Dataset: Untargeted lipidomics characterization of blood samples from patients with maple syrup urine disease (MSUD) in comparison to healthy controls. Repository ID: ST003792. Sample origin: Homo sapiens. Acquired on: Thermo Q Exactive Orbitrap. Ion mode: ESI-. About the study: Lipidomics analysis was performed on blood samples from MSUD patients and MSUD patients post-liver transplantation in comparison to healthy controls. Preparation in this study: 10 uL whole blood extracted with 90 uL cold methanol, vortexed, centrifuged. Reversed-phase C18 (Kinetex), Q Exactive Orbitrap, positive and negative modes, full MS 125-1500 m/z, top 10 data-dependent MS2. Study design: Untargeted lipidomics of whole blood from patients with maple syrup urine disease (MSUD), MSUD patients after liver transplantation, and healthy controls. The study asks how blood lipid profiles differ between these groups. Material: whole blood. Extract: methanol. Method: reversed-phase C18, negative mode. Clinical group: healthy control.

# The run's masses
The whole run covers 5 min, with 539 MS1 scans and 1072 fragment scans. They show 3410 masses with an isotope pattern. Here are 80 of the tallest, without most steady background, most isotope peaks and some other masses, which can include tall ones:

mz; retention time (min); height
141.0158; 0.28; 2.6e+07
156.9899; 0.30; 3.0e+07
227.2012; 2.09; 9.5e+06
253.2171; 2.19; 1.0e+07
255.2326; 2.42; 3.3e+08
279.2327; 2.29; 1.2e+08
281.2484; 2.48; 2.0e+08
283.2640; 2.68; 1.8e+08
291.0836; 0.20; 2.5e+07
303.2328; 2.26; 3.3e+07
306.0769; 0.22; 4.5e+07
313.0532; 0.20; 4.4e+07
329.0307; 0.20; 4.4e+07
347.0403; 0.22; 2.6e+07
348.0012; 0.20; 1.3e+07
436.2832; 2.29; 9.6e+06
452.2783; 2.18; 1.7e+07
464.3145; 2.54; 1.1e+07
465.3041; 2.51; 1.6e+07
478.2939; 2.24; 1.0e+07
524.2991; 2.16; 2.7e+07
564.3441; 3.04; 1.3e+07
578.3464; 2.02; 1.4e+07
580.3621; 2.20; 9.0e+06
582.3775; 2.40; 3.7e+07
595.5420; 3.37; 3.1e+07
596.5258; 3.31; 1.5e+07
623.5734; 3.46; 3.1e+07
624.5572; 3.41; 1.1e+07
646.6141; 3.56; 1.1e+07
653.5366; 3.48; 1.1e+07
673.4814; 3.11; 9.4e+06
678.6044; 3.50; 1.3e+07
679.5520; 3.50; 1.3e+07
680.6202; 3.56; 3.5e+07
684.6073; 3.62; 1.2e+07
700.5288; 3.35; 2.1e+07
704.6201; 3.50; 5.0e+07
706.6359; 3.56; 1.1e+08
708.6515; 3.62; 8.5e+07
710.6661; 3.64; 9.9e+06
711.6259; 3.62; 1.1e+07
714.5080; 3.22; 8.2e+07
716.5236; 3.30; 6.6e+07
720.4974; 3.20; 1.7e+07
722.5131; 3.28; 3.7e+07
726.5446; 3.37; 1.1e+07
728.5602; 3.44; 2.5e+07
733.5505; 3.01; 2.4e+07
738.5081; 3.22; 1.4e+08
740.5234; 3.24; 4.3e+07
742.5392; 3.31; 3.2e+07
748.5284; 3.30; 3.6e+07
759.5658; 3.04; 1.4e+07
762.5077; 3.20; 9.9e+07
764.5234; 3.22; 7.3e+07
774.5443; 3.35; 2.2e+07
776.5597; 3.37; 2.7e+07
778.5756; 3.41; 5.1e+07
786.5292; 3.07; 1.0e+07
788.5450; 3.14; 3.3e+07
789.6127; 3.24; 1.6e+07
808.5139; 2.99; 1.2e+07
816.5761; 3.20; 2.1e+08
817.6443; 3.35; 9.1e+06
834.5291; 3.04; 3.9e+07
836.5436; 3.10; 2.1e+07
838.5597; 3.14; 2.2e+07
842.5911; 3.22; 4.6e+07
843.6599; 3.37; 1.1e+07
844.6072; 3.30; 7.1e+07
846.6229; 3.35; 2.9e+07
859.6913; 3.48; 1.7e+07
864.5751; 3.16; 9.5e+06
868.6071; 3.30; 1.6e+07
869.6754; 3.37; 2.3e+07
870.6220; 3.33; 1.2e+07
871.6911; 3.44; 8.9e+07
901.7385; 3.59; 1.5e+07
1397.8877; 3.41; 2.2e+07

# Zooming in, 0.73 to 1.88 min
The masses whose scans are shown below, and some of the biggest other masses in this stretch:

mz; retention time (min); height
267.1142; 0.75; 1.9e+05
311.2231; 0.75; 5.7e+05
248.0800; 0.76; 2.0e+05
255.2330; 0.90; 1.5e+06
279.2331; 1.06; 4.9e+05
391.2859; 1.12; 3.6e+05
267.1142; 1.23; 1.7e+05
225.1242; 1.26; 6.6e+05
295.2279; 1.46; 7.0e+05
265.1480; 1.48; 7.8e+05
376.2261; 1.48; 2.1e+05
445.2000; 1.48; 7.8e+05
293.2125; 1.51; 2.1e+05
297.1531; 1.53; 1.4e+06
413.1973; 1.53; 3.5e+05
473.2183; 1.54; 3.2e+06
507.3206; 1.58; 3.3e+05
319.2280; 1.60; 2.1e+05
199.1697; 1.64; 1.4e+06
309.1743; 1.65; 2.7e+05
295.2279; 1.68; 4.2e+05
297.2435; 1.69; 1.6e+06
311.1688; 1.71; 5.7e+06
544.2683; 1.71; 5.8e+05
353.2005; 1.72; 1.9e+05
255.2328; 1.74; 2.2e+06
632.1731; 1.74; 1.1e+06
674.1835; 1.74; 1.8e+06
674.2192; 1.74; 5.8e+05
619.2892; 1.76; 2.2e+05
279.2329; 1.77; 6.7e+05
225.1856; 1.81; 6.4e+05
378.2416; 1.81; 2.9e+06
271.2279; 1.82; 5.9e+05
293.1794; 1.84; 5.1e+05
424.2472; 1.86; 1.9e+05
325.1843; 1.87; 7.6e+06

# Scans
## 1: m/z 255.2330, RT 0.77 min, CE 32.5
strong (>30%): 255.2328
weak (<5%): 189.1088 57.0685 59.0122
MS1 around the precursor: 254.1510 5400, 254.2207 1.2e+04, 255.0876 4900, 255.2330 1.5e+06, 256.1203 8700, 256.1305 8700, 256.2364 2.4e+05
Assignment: Ion formula probably C16H31O2-.

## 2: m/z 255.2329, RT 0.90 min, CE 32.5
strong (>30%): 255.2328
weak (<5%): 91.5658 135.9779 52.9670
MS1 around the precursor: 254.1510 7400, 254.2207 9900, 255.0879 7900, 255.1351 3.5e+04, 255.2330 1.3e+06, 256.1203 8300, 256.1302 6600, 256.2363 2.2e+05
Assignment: Ion formula C16H31O2-; adduct and structure open. This scan alone may not settle the call.

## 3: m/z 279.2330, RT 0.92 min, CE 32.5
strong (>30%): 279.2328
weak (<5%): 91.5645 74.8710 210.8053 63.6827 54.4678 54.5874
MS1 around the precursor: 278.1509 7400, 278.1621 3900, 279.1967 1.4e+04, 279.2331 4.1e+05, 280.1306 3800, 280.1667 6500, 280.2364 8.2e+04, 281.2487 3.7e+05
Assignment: Ion formula probably C18H31O2-. This scan alone may not settle the call.

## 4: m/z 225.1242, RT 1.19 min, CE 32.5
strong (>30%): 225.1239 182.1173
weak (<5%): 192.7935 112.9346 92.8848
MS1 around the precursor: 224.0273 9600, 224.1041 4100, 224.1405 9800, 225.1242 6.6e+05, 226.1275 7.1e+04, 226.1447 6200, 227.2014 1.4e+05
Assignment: Ion formula probably C11H17N2O3-. Estimated probability 0.55.
Peak formulas, by exact mass:
- 225.1239 = precursor
- 182.1173 = C10H16NO2- (loss of HNCO)
Ranked candidates for C11H18N2O3 [M-H]-:
- pentobarbital, CCCC(C)C1(CC)C(=O)NC(=O)NC1=O 0.27
- none of these 0.73

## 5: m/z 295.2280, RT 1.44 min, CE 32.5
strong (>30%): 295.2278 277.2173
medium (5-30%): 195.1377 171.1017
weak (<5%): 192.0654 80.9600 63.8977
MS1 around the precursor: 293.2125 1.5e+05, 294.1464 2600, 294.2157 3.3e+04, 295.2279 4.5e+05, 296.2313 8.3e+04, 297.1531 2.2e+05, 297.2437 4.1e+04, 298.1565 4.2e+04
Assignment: A weak lead: FA 18:2;O, C18H32O3, [M-H]-. Estimated probability 0.57.
Peak formulas, by exact mass:
- 295.2278 = precursor
- 277.2173 = C18H29O2- (loss of H2O)
- 195.1377 = C12H19O2- (loss of C6H12O)
- 171.1017 = C9H15O3- (loss of C9H16)

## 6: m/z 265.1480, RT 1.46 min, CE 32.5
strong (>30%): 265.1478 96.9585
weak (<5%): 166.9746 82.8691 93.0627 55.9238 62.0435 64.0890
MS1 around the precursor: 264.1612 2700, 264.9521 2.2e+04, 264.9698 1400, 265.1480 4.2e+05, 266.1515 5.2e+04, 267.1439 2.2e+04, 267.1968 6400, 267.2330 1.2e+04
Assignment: C12H25O4S-; most likely C12H26O4S as [M-H]-. No structure assigned.

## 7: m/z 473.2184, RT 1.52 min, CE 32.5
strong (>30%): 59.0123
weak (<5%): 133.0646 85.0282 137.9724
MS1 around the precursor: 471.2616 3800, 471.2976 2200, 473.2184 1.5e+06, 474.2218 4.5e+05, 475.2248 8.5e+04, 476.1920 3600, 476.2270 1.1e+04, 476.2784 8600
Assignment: Ion formula probably C26H33O8-. This scan alone may not settle the call. Some main peaks are unassigned, so the spectrum may be mixed.

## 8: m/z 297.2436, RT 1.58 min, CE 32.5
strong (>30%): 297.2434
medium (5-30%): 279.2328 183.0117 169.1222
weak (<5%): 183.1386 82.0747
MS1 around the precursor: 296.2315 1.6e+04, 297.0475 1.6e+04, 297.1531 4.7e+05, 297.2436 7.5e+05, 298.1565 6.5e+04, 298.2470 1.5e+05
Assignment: A weak lead: FA 18:1;O, C18H34O3, [M-H]-. Estimated probability 0.57.
Peak formulas, by exact mass:
- 297.2434 = precursor
- 279.2328 = C18H31O2- (loss of H2O)
- 183.1386 = C11H19O2- (loss of C7H14O)
- 169.1222 = C10H17O2- (loss of C8H16O)

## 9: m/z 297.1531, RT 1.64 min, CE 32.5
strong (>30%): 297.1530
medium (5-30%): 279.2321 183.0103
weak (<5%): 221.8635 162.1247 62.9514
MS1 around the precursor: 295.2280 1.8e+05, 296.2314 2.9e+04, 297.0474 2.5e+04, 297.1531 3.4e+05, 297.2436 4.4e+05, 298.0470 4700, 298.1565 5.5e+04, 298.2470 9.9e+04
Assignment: Ion formula probably C16H25O3S-. This scan alone may not settle the call. The spectrum may be mixed.

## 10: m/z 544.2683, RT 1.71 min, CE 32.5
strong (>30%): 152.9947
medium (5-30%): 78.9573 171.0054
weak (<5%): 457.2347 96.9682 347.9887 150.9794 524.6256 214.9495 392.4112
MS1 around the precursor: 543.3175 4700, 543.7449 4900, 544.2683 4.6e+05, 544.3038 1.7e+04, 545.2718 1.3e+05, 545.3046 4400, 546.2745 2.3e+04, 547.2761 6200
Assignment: Lipid LPS 20:4 (C26H44NO9P, [M-H]-); chains and positions are not fixed. Estimated probability 0.95.
Peak formulas, by exact mass:
- 457.2347 = C23H38O7P- (loss of C3H5NO2)
- 171.0054 = C3H8O6P-
- 152.9947 = C3H6O5P-

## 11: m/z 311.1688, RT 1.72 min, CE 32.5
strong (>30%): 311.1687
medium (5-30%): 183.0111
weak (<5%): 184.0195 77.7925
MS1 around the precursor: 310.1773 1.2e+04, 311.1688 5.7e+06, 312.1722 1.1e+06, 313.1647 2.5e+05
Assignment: C17H27O3S-; most likely C17H28O3S as [M-H]-. No structure assigned. Estimated probability 0.99.
Peak formulas, by exact mass:
- 311.1687 = precursor
- 183.0111 = C8H7O3S- (loss of C9H20)
Ranked candidates for C17H28O3S [M-H]-:
- 4-undecan-3-ylbenzenesulfonic acid, CCCCCCCCC(CC)c1ccc(S(=O)(=O)O)cc1 0.13
- 4-undecan-6-ylbenzenesulfonic acid, CCCCCC(CCCCC)c1ccc(S(=O)(=O)O)cc1 0.11
- C11-LAS, CCCCCCC(CCCC)c1ccc(S(=O)(=O)O)cc1 0.07
- 4-undecan-2-ylbenzenesulfonic acid, CCCCCCCCCC(C)c1ccc(S(=O)(=O)O)cc1 0.07
- none of these 0.62

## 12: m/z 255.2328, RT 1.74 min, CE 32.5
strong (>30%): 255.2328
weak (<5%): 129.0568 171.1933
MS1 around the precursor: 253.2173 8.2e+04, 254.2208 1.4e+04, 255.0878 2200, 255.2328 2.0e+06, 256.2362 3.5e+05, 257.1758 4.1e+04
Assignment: Ion formula probably C16H31O2-. This scan alone may not settle the call.

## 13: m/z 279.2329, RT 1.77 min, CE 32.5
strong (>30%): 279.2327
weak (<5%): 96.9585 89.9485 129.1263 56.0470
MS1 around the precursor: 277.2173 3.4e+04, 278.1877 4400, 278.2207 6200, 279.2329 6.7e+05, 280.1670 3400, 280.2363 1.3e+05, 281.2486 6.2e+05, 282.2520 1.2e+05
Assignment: Ion formula probably C18H31O2-.

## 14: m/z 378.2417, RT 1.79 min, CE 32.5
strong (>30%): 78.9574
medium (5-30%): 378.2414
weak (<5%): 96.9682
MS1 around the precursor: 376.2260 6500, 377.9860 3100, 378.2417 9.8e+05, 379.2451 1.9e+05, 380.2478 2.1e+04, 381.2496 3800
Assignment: Ion formula C18H37NO5P-; adduct and structure open. This scan alone may not settle the call. Some main peaks are unassigned, so the spectrum may be mixed.

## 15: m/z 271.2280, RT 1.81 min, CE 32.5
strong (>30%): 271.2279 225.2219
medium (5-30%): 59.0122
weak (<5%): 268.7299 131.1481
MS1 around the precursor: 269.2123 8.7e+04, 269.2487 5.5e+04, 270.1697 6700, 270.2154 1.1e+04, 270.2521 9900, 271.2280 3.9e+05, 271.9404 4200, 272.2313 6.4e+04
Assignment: Ion formula C16H31O3-; adduct and structure open. Estimated probability 0.99.
Peak formulas, by exact mass:
- 271.2279 = precursor
- 225.2219 = C15H29O- (loss of CH2O2)

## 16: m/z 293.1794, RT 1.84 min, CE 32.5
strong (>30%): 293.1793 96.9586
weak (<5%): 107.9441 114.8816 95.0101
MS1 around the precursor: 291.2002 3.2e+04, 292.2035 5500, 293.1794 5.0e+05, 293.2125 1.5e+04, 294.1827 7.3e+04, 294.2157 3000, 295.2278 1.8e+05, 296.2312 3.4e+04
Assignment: C14H29O4S-; most likely C14H30O4S as [M-H]-. No structure assigned.

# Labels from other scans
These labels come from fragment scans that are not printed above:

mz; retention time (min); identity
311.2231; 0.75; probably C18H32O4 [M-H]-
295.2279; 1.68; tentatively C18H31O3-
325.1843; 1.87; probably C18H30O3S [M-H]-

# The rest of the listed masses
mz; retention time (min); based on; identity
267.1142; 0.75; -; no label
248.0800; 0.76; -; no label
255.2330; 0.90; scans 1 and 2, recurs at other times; tentatively C16H31O2- (perhaps background, or a peak's tail)
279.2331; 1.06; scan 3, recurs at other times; tentatively C18H31O2- (perhaps background, or a peak's tail)
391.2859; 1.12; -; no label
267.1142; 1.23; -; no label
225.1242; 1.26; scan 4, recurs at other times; tentatively C11H17N2O3- (perhaps background, or a peak's tail)
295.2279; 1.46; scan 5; tentatively FA 18:2;O, C18H32O3 [M-H]-
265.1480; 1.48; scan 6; probably C12H26O4S [M-H]-
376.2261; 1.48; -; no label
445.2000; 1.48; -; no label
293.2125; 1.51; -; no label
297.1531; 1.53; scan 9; tentatively C16H25O3S- (the spectrum may be mixed)
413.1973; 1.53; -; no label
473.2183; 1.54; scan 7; tentatively C26H33O8- (the spectrum may be mixed)
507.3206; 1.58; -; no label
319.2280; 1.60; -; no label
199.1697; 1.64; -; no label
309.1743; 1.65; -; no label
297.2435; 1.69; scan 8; tentatively FA 18:1;O, C18H34O3 [M-H]-
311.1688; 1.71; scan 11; probably C17H28O3S [M-H]-
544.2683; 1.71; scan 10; LPS 20:4, C26H44NO9P [M-H]-
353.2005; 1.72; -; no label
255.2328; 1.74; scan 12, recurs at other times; tentatively C16H31O2- (perhaps background, or a peak's tail)
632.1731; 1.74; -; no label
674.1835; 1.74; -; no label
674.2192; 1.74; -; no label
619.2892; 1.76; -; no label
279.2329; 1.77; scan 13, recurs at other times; tentatively C18H31O2- (perhaps background, or a peak's tail)
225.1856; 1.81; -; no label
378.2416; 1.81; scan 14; probably C18H37NO5P- (the spectrum may be mixed)
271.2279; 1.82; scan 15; C16H31O3-
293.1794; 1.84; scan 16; probably C14H30O4S [M-H]-
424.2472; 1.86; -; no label